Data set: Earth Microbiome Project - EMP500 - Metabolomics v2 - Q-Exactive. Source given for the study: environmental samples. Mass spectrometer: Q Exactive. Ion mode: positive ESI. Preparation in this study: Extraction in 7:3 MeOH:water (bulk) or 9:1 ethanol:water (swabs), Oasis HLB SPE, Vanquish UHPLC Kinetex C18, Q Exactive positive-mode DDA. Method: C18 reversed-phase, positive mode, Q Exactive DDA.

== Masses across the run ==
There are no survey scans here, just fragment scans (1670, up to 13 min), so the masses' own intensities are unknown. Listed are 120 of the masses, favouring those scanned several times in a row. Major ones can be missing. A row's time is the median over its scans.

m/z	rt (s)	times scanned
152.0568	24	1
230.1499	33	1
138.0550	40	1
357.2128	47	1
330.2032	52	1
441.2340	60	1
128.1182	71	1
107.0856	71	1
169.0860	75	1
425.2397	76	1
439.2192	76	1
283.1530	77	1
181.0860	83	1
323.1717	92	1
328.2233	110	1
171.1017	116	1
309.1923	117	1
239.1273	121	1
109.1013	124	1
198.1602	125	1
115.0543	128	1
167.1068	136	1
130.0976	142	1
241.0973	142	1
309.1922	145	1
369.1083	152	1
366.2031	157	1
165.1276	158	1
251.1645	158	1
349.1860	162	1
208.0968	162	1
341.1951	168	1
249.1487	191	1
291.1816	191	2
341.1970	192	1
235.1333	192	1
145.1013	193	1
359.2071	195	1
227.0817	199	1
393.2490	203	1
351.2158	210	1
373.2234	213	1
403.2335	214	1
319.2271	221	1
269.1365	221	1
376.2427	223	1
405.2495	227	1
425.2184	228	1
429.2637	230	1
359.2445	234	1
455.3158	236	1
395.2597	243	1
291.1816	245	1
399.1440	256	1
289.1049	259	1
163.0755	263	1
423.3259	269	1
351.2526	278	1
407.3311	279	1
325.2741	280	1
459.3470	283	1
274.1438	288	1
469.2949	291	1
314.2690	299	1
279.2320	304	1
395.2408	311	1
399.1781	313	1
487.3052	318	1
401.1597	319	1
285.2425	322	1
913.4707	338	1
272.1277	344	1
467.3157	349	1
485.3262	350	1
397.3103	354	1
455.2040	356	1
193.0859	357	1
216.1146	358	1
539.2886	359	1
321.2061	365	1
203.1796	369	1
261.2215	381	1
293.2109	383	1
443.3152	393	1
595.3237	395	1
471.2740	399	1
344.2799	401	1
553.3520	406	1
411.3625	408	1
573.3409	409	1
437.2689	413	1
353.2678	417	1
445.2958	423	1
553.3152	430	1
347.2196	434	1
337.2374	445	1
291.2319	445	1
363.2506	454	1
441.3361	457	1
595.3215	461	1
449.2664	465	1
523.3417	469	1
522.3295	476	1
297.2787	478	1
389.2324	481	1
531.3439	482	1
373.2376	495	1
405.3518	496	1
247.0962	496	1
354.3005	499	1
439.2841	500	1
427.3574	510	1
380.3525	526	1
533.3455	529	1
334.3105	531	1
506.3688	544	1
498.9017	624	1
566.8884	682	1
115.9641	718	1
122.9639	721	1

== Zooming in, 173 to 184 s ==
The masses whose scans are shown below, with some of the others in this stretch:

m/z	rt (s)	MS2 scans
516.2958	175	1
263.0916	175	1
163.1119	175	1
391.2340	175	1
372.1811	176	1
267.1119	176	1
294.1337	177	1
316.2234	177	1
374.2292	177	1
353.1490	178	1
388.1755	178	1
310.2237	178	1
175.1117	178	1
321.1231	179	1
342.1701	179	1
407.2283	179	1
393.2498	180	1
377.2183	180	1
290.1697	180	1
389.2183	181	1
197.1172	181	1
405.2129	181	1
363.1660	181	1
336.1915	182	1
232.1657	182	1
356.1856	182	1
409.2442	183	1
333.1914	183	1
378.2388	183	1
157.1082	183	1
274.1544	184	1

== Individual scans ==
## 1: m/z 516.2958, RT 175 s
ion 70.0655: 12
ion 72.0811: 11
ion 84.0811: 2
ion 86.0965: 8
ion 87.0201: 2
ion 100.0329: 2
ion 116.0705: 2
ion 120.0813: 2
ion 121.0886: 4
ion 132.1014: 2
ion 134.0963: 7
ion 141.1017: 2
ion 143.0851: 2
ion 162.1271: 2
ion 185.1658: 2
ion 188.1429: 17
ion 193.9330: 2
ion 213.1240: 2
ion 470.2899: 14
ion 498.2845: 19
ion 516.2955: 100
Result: Best ion formula, uncertain: C29H42NO7+.
Peak formulas, by exact mass:
- 70.0655 = C4H8N+
- 72.0811 = C4H10N+
- 84.0811 = C5H10N+
- 86.0965 = C5H12N+
- 116.0705 = C5H10NO2+
- 120.0813 = C8H10N+
- 132.1014 = C6H14NO2+
- 134.0963 = C9H12N+
- 143.0851 = C11H11+
- 162.1271 = C11H16N+
- 188.1429 = C13H18N+
- 470.2899 = C28H40NO5+
- 498.2845 = C29H40NO6+
- 516.2955 = C29H42NO7+ (precursor)
Chance of each structure for C29H41NO7 [M+H]+:
- CCC(C)C(C(=O)O)N1Cc2c(cc(O)c3c2OC2(C3)C(C)CCC3C(C)(C)C(O)C(O)CC32C)C1=O, p=39%
- none of these, p=61%

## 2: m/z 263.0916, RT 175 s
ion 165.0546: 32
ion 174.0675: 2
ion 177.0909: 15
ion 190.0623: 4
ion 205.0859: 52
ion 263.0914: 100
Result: The ion is C14H15O5+.
Peak formulas, by exact mass:
- 165.0546 = C9H9O3+
- 177.0909 = C11H13O2+
- 205.0859 = C12H13O3+
- 263.0914 = C14H15O5+ (precursor)

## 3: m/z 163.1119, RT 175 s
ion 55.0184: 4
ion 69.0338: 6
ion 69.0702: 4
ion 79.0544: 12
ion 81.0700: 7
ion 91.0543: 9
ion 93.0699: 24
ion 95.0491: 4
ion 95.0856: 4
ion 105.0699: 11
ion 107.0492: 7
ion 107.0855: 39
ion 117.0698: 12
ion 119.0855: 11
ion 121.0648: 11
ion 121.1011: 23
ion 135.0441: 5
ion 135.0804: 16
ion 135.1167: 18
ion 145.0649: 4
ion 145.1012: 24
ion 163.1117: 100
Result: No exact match. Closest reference: Dihydrojasmonic Acid, CCCCCC1C(=O)CCC1CC(=O)O ([M+H-2H2O]+ 177.1274), shifted by -14.0157 (-CH2). (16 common, 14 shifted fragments) Ion formula C11H15O+. The formula is firmer than the structure.
Peak formulas, by exact mass:
- 55.0184 = C3H3O+
- 69.0338 = C4H5O+
- 69.0702 = C5H9+
- 79.0544 = C6H7+
- 81.0700 = C6H9+
- 91.0543 = C7H7+
- 93.0699 = C7H9+
- 95.0491 = C6H7O+
- 95.0856 = C7H11+
- 105.0699 = C8H9+
- 107.0492 = C7H7O+
- 107.0855 = C8H11+
- 117.0698 = C9H9+
- 119.0855 = C9H11+
- 121.0648 = C8H9O+
- 135.0804 = C9H11O+
- 145.1012 = C11H13+
- 163.1117 = C11H15O+ (precursor)

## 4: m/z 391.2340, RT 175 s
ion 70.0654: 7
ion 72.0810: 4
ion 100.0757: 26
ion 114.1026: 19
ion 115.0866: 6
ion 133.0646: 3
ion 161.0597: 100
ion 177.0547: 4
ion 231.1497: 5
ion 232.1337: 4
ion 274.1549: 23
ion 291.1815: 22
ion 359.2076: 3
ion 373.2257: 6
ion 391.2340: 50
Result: Ion C20H31N4O4+, likely [M+H]+ of C20H30N4O4; structure open.
Peak formulas, by exact mass:
- 70.0654 = C4H8N+
- 72.0810 = C4H10N+
- 100.0757 = C5H10NO+
- 114.1026 = C5H12N3+
- 115.0866 = C5H11N2O+
- 161.0597 = C10H9O2+
- 231.1497 = C14H19N2O+
- 232.1337 = C14H18NO2+
- 274.1549 = C15H20N3O2+
- 291.1815 = C15H23N4O2+
- 391.2340 = C20H31N4O4+ (precursor)
Chance of each structure for C20H30N4O4 [M+H]+:
- COc1ccc(C=CC(=O)NCCCCNC(=N)NCC2OC2(C)CO)cc1 (in silico), p=15%
- none of these, p=85%

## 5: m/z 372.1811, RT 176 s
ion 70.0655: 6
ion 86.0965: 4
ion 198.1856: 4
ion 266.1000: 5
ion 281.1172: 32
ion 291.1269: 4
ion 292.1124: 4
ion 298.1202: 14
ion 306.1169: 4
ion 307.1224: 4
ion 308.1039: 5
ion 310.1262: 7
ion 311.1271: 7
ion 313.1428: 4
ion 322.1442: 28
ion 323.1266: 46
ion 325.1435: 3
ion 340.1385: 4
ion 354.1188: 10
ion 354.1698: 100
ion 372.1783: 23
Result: Ion C21H26NO5+, likely [M+H]+ of C21H25NO5; structure open.
Peak formulas, by exact mass:
- 70.0655 = C4H8N+
- 281.1172 = C18H17O3+
- 298.1202 = C18H18O4+•
- 311.1271 = C19H19O4+
- 322.1442 = C20H20NO3+
- 354.1698 = C21H24NO4+
- 372.1783 = C21H26NO5+ (precursor)

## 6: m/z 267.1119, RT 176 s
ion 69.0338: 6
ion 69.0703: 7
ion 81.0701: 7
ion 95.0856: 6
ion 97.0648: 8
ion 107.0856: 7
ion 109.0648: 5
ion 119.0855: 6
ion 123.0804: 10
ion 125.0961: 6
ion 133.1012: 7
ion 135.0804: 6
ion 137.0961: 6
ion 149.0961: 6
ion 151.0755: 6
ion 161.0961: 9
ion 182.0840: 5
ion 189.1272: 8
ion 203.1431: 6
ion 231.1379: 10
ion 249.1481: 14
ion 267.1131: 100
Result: Best ion formula, uncertain: C16H15N2O2+. The call may need more than this one scan.

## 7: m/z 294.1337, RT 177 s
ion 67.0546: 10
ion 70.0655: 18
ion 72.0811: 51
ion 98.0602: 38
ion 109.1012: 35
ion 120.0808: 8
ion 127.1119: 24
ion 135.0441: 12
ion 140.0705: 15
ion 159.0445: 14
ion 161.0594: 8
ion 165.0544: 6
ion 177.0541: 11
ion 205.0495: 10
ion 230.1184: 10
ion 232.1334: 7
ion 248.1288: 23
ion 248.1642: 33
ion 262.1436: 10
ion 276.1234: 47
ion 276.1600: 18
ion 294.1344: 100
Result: Ion C15H20NO5+, likely [M+H]+ of C15H19NO5; structure open.
Peak formulas, by exact mass:
- 67.0546 = C5H7+
- 70.0655 = C4H8N+
- 72.0811 = C4H10N+
- 98.0602 = C5H8NO+
- 109.1012 = C8H13+
- 120.0808 = C8H10N+
- 127.1119 = C8H15O+
- 135.0441 = C8H7O2+
- 140.0705 = C7H10NO2+
- 159.0445 = C10H7O2+
- 161.0594 = C10H9O2+
- 165.0544 = C9H9O3+
- 177.0541 = C10H9O3+
- 205.0495 = C11H9O4+
- 230.1184 = C14H16NO2+
- 232.1334 = C14H18NO2+
- 248.1288 = C14H18NO3+
- 276.1234 = C15H18NO4+
- 294.1344 = C15H20NO5+ (precursor)

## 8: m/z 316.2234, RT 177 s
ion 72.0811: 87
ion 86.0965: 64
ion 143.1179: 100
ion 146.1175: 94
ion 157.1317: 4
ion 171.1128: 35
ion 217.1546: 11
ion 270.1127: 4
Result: Ion C15H30N3O4+, likely [M+H]+ of C15H29N3O4; structure open.
Peak formulas, by exact mass:
- 72.0811 = C4H10N+
- 86.0965 = C5H12N+
- 143.1179 = C7H15N2O+
- 146.1175 = C7H16NO2+
- 171.1128 = C8H15N2O2+
- 217.1546 = C10H21N2O3+

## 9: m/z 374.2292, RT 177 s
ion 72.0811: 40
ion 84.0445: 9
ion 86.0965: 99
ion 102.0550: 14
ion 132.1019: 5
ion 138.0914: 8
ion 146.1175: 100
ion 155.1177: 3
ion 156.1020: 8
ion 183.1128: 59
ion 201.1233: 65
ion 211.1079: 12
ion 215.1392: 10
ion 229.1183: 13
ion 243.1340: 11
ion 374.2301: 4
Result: Ion C17H32N3O6+, likely [M+H]+ of C17H31N3O6; structure open. Class: Polypeptides.
Peak formulas, by exact mass:
- 72.0811 = C4H10N+
- 84.0445 = C4H6NO+
- 86.0965 = C5H12N+
- 102.0550 = C4H8NO2+
- 132.1019 = C6H14NO2+
- 138.0914 = C8H12NO+
- 146.1175 = C7H16NO2+
- 156.1020 = C8H14NO2+
- 183.1128 = C9H15N2O2+
- 201.1233 = C9H17N2O3+
- 211.1079 = C10H15N2O3+
- 215.1392 = C10H19N2O3+
- 229.1183 = C10H17N2O4+
- 243.1340 = C11H19N2O4+
- 374.2301 = C17H32N3O6+ (precursor)

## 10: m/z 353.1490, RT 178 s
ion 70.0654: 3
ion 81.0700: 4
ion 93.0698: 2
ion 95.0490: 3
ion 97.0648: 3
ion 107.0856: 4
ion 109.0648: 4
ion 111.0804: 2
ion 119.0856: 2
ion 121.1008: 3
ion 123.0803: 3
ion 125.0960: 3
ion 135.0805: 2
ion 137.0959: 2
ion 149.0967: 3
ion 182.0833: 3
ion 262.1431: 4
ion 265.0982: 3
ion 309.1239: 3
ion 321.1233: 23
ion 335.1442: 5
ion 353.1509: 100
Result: Ion C20H21N2O4+, likely [M+H]+ of C20H20N2O4; structure open. This scan alone may not settle the call.
Peak formulas, by exact mass:
- 70.0654 = C4H8N+
- 81.0700 = C6H9+
- 93.0698 = C7H9+
- 95.0490 = C6H7O+
- 97.0648 = C6H9O+
- 107.0856 = C8H11+
- 109.0648 = C7H9O+
- 111.0804 = C7H11O+
- 119.0856 = C9H11+
- 123.0803 = C8H11O+
- 125.0960 = C8H13O+
- 135.0805 = C9H11O+
- 137.0959 = C9H13O+
- 149.0967 = C10H13O+
- 182.0833 = C12H10N2+•
- 265.0982 = C16H13N2O2+
- 309.1239 = C18H17N2O3+
- 321.1233 = C19H17N2O3+
- 353.1509 = C20H21N2O4+ (precursor)
Chance of each structure for C20H20N2O4 [M+H]+:
- O=C(O)C(Cc1c[nH]c2ccccc12)NCC=Cc1ccc(O)c(O)c1 (in silico), p=16%
- O=C(O)C(Cc1c[nH]c2ccccc12)NCc1ccc2c(c1)OCCO2, p=5%
- none of these, p=79%

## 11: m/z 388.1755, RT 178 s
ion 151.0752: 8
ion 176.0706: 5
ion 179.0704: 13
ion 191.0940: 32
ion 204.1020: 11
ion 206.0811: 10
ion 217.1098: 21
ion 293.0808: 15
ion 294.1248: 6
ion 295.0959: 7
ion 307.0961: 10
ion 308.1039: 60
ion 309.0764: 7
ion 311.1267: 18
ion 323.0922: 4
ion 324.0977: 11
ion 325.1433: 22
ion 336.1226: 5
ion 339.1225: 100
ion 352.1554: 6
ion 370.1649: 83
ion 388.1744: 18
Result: Ion C21H26NO6+, likely [M+H]+ of C21H25NO6; structure open.
Peak formulas, by exact mass:
- 151.0752 = C9H11O2+
- 176.0706 = C10H10NO2+
- 179.0704 = C10H11O3+
- 191.0940 = C11H13NO2+•
- 204.1020 = C12H14NO2+
- 206.0811 = C11H12NO3+
- 217.1098 = C13H15NO2+•
- 293.0808 = C18H13O4+
- 295.0959 = C18H15O4+
- 307.0961 = C19H15O4+
- 308.1039 = C19H16O4+•
- 325.1433 = C20H21O4+
- 336.1226 = C20H18NO4+
- 339.1225 = C20H19O5+
- 352.1554 = C21H22NO4+
- 370.1649 = C21H24NO5+
- 388.1744 = C21H26NO6+ (precursor)

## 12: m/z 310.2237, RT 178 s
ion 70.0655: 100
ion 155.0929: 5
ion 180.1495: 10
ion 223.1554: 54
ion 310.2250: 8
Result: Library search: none. Tentative formulas, best first: C15H28N5O2+, score 0.67. If right, neutral C15H27N5O2, [M+H]+. Under C15H28N5O2+: fragment formulas: 223.1554 C11H19N4O+, 180.1495 C10H18N3+, 155.0929 C6H11N4O+, 70.0655 C4H8N+.

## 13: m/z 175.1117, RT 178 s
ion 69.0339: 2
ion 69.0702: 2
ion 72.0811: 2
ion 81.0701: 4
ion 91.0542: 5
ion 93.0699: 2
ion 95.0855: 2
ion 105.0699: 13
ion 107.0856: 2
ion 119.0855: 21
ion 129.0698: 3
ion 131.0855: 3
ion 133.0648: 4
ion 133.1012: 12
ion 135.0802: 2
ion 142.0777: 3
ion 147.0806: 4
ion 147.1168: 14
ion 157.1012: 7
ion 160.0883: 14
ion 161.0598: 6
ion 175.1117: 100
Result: The ion is C12H15O+.
Peak formulas, by exact mass:
- 69.0339 = C4H5O+
- 69.0702 = C5H9+
- 81.0701 = C6H9+
- 91.0542 = C7H7+
- 93.0699 = C7H9+
- 95.0855 = C7H11+
- 105.0699 = C8H9+
- 107.0856 = C8H11+
- 119.0855 = C9H11+
- 129.0698 = C10H9+
- 131.0855 = C10H11+
- 133.0648 = C9H9O+
- 135.0802 = C9H11O+
- 142.0777 = C11H10+•
- 147.0806 = C10H11O+
- 157.1012 = C12H13+
- 160.0883 = C11H12O+•
- 175.1117 = C12H15O+ (precursor)

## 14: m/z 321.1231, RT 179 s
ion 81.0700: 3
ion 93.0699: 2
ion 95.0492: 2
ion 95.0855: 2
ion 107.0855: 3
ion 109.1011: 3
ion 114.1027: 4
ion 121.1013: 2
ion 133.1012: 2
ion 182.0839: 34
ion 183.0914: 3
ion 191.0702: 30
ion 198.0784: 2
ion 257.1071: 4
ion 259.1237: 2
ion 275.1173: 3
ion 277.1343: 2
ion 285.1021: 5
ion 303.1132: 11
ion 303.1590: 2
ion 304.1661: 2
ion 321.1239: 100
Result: Best ion formula, uncertain: C19H17N2O3+.
Peak formulas, by exact mass:
- 81.0700 = C6H9+
- 93.0699 = C7H9+
- 95.0492 = C6H7O+
- 95.0855 = C7H11+
- 107.0855 = C8H11+
- 182.0839 = C12H10N2+•
- 183.0914 = C12H11N2+
- 191.0702 = C11H11O3+
- 257.1071 = C18H13N2+
- 259.1237 = C18H15N2+
- 275.1173 = C18H15N2O+
- 277.1343 = C18H17N2O+
- 285.1021 = C19H13N2O+
- 303.1132 = C19H15N2O2+
- 321.1239 = C19H17N2O3+ (precursor)

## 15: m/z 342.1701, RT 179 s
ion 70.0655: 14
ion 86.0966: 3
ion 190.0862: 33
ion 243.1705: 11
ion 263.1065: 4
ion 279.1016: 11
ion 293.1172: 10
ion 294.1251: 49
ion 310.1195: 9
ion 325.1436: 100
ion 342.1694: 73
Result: The ion is C20H24NO4+. Class: Protoberberine alkaloids and derivatives.
Peak formulas, by exact mass:
- 70.0655 = C4H8N+
- 190.0862 = C11H12NO2+
- 279.1016 = C18H15O3+
- 293.1172 = C19H17O3+
- 294.1251 = C19H18O3+•
- 325.1436 = C20H21O4+
- 342.1694 = C20H24NO4+ (precursor)

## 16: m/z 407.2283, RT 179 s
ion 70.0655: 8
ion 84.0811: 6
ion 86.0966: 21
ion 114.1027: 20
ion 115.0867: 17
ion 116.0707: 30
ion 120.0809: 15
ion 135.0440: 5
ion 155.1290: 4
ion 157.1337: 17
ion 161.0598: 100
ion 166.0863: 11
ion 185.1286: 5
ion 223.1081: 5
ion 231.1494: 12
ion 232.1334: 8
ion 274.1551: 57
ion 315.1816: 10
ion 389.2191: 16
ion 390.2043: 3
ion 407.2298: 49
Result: Ion C20H31N4O5+, likely [M+H]+ of C20H30N4O5; structure open. This scan alone may not settle the call.
Peak formulas, by exact mass:
- 70.0655 = C4H8N+
- 84.0811 = C5H10N+
- 86.0966 = C5H12N+
- 114.1027 = C5H12N3+
- 115.0867 = C5H11N2O+
- 116.0707 = C5H10NO2+
- 120.0809 = C8H10N+
- 135.0440 = C8H7O2+
- 155.1290 = C7H15N4+
- 157.1337 = C8H17N2O+
- 161.0598 = C10H9O2+
- 166.0863 = C9H12NO2+
- 185.1286 = C9H17N2O2+
- 223.1081 = C11H15N2O3+
- 231.1494 = C14H19N2O+
- 232.1334 = C14H18NO2+
- 274.1551 = C15H20N3O2+
- 315.1816 = C17H23N4O2+
- 389.2191 = C20H29N4O4+
- 407.2298 = C20H31N4O5+ (precursor)
Chance of each structure for C20H30N4O5 [M+H]+:
- Ile-Gln-Phe, CCC(C)C(N)C(=O)NC(CCC(N)=O)C(=O)NC(Cc1ccccc1)C(=O)O, p=26%
- Leu-Gln-Phe, CC(C)CC(N)C(=O)NC(CCC(N)=O)C(=O)NC(Cc1ccccc1)C(=O)O, p=8%
- none of these, p=66%

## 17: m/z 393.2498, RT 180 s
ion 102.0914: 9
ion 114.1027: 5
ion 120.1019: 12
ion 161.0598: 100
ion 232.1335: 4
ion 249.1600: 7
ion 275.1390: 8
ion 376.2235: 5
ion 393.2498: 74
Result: Ion C20H33N4O4+, likely [M+H]+ of C20H32N4O4; structure open. Class: Cinnamic acids and derivatives.
Peak formulas, by exact mass:
- 102.0914 = C5H12NO+
- 114.1027 = C5H12N3+
- 120.1019 = C5H14NO2+
- 161.0598 = C10H9O2+
- 232.1335 = C14H18NO2+
- 249.1600 = C14H21N2O2+
- 275.1390 = C15H19N2O3+
- 376.2235 = C20H30N3O4+
- 393.2498 = C20H33N4O4+ (precursor)
Chance of each structure for C20H32N4O4 [M+H]+:
- COc1ccc(C=CC(=O)NCCCCNC(=N)NCC(O)C(C)(C)O)cc1 (in silico), p=15%
- none of these, p=85%

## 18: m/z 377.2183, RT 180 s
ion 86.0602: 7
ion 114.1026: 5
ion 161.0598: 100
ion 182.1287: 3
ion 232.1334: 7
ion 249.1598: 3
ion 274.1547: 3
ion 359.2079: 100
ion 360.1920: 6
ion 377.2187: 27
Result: The ion is C19H29N4O4+.
Peak formulas, by exact mass:
- 86.0602 = C4H8NO+
- 114.1026 = C5H12N3+
- 161.0598 = C10H9O2+
- 232.1334 = C14H18NO2+
- 359.2079 = C19H27N4O3+
- 360.1920 = C19H26N3O4+
- 377.2187 = C19H29N4O4+ (precursor)
Chance of each structure for C19H28N4O4 [M+H]+:
- COc1ccc(C=CC(=O)NCCCCNC(=O)C(N)CCC(N)=O)cc1 (in silico), p=12%
- none of these, p=88%

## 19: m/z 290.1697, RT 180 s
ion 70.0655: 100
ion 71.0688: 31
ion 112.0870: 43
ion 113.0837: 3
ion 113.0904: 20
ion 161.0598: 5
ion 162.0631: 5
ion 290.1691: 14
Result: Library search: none. No confident formula. By mass alone: 112.0870 C5H10N3+, 70.0655 C4H8N+.

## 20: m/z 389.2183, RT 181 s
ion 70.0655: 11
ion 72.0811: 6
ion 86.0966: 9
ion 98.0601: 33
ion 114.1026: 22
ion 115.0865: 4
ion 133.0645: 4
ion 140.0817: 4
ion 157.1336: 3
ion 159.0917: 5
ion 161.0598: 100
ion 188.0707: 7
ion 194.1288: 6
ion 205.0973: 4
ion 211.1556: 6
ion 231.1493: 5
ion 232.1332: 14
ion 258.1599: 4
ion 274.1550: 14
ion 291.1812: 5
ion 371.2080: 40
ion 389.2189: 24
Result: Comes out with scan 16, and the two masses fit one molecule, C20H30N4O5, as [M+H]+ there and [M+H-H2O]+ here. So this ion is probably C20H29N4O4+.
Peak formulas, by exact mass:
- 70.0655 = C4H8N+
- 72.0811 = C4H10N+
- 86.0966 = C5H12N+
- 98.0601 = C5H8NO+
- 114.1026 = C5H12N3+
- 115.0865 = C5H11N2O+
- 159.0917 = C10H11N2+
- 161.0598 = C10H9O2+
- 188.0707 = C11H10NO2+
- 194.1288 = C10H16N3O+
- 211.1556 = C10H19N4O+
- 231.1493 = C14H19N2O+
- 232.1332 = C14H18NO2+
- 274.1550 = C15H20N3O2+
- 291.1812 = C15H23N4O2+
- 371.2080 = C20H27N4O3+
- 389.2189 = C20H29N4O4+ (precursor)

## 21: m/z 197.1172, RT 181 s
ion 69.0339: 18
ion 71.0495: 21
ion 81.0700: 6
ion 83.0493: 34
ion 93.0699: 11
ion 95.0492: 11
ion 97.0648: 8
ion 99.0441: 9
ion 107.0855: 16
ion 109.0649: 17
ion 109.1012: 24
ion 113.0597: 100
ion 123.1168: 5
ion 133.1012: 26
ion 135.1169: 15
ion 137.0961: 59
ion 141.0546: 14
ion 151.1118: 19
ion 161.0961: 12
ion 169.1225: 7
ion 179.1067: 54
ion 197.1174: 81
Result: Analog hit: 3-hydroxy-4-decenoic acid | CCCCCC=CC(O)CC(=O)O | [M+H-H2O]+ | delta +27.9949 | +CO. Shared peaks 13, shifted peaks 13. Ion formula C11H17O3+. Treat the relationship as a lead only.
Peak formulas, by exact mass:
- 69.0339 = C4H5O+
- 71.0495 = C4H7O+
- 81.0700 = C6H9+
- 83.0493 = C5H7O+
- 93.0699 = C7H9+
- 95.0492 = C6H7O+
- 97.0648 = C6H9O+
- 99.0441 = C5H7O2+
- 107.0855 = C8H11+
- 109.0649 = C7H9O+
- 109.1012 = C8H13+
- 113.0597 = C6H9O2+
- 137.0961 = C9H13O+
- 141.0546 = C7H9O3+
- 151.1118 = C10H15O+
- 161.0961 = C11H13O+
- 169.1225 = C10H17O2+
- 179.1067 = C11H15O2+
- 197.1174 = C11H17O3+ (precursor)

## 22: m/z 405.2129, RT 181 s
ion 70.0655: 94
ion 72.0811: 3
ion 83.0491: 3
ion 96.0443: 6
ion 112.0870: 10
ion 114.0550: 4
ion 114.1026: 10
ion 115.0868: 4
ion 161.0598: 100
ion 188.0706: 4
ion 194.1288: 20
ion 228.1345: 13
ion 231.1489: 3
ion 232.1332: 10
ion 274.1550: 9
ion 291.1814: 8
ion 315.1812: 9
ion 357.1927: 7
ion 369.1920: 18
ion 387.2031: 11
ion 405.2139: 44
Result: Best ion formula, uncertain: C20H29N4O5+.
Peak formulas, by exact mass:
- 70.0655 = C4H8N+
- 96.0443 = C5H6NO+
- 112.0870 = C5H10N3+
- 114.1026 = C5H12N3+
- 161.0598 = C10H9O2+
- 194.1288 = C10H16N3O+
- 228.1345 = C10H18N3O3+
- 232.1332 = C14H18NO2+
- 274.1550 = C15H20N3O2+
- 291.1814 = C15H23N4O2+
- 315.1812 = C17H23N4O2+
- 357.1927 = C19H25N4O3+
- 369.1920 = C20H25N4O3+
- 387.2031 = C20H27N4O4+
- 405.2139 = C20H29N4O5+ (precursor)

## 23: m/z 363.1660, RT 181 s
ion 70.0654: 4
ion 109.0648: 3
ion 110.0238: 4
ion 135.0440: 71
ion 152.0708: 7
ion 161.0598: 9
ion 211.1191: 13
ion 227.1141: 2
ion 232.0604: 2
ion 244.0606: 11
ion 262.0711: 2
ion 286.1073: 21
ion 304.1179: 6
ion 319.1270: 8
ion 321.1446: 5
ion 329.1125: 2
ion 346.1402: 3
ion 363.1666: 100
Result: Best ion formula, uncertain: C17H23N4O5+.
Peak formulas, by exact mass:
- 70.0654 = C4H8N+
- 110.0238 = C5H4NO2+
- 135.0440 = C8H7O2+
- 152.0708 = C8H10NO2+
- 161.0598 = C10H9O2+
- 211.1191 = C9H15N4O2+
- 244.0606 = C13H10NO4+
- 286.1073 = C16H16NO4+
- 304.1179 = C16H18NO5+
- 321.1446 = C16H21N2O5+
- 346.1402 = C17H20N3O5+
- 363.1666 = C17H23N4O5+ (precursor)

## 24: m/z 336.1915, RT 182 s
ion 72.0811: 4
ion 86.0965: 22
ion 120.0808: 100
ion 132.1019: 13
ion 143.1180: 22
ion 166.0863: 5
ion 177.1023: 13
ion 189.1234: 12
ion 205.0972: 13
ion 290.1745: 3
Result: [M+H]+ of C17H25N3O4; a weak lead is Gly-Leu-Phe, CC(C)CC(NC(=O)CN)C(=O)NC(Cc1ccccc1)C(=O)O or something close to it.
Peak formulas, by exact mass:
- 86.0965 = C5H12N+
- 120.0808 = C8H10N+
- 132.1019 = C6H14NO2+
- 143.1180 = C7H15N2O+
- 166.0863 = C9H12NO2+
- 177.1023 = C10H13N2O+
- 189.1234 = C8H17N2O3+
- 205.0972 = C11H13N2O2+
Chance of each structure for C17H25N3O4 [M+H]+:
- Gly-Leu-Phe, CC(C)CC(NC(=O)CN)C(=O)NC(Cc1ccccc1)C(=O)O, p=21%
- Gly-Phe-Leu, CC(C)CC(NC(=O)C(Cc1ccccc1)NC(=O)CN)C(=O)O, p=5%
- Gly-Phe-Ile, CCC(C)C(NC(=O)C(Cc1ccccc1)NC(=O)CN)C(=O)O, p=5%
- Gly-Ile-Phe, CCC(C)C(NC(=O)CN)C(=O)NC(Cc1ccccc1)C(=O)O, p=5%
- none of these, p=64%

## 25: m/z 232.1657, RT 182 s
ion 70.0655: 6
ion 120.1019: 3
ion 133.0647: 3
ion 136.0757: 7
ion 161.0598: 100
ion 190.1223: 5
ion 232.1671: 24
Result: Best ion formula, uncertain: C10H22N3O3+. This ion alone may not settle the call. Some main peaks are unassigned, so the spectrum may be mixed.

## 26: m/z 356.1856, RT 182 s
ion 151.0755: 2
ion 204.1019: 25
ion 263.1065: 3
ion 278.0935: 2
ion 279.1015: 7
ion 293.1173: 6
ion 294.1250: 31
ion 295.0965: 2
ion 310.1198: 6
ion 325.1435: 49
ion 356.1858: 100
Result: Formula C21H25NO4, ion [M+H]+. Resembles Glaucine (COc1cc2c(cc1OC)-c1c(OC)c(OC)cc3c1C(C2)N(C)CC3) but not peak for peak; possibly an isomer. Belongs to Aporphines.
Peak formulas, by exact mass:
- 279.1015 = C18H15O3+
- 294.1250 = C19H18O3+•
- 310.1198 = C19H18O4+•
- 325.1435 = C20H21O4+
- 356.1858 = C21H26NO4+ (precursor)

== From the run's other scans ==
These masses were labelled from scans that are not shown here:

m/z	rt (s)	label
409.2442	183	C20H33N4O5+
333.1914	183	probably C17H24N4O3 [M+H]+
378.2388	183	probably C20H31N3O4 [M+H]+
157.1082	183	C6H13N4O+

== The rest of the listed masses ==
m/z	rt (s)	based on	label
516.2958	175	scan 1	tentatively C29H42NO7+
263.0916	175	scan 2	C14H15O5+
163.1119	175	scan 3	C11H15O+
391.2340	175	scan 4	probably C20H30N4O4 [M+H]+
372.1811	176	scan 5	probably C21H25NO5 [M+H]+
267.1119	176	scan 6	tentatively C16H15N2O2+
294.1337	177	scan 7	probably C15H19NO5 [M+H]+
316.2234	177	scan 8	probably C15H29N3O4 [M+H]+
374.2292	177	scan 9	probably C17H31N3O6 [M+H]+
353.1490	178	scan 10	probably C20H20N2O4 [M+H]+
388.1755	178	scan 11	probably C21H25NO6 [M+H]+
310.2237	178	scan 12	unlabelled
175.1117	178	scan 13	C12H15O+
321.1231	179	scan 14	tentatively C19H17N2O3+
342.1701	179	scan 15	C20H24NO4+
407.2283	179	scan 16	probably C20H30N4O5 [M+H]+
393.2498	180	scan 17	probably C20H32N4O4 [M+H]+
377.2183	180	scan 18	C19H29N4O4+
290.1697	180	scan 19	unlabelled
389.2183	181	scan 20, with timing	probably [M+H-H2O]+ of the molecule that gives 407.2283 (C20H30N4O5)
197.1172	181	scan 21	C11H17O3+
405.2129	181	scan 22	tentatively C20H29N4O5+
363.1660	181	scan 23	tentatively C17H23N4O5+
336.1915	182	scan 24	tentatively Gly-Leu-Phe or an isomer, C17H25N3O4 [M+H]+
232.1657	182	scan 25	tentatively C10H22N3O3+ (the spectrum may be mixed)
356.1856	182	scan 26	tentatively Glaucine or an isomer, C21H25NO4 [M+H]+
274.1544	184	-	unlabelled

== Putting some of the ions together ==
- At 179 s, 2 masses probably come from one molecule, C20H30N4O5: 407.2283 [M+H]+ and 389.2183 [M+H-H2O]+.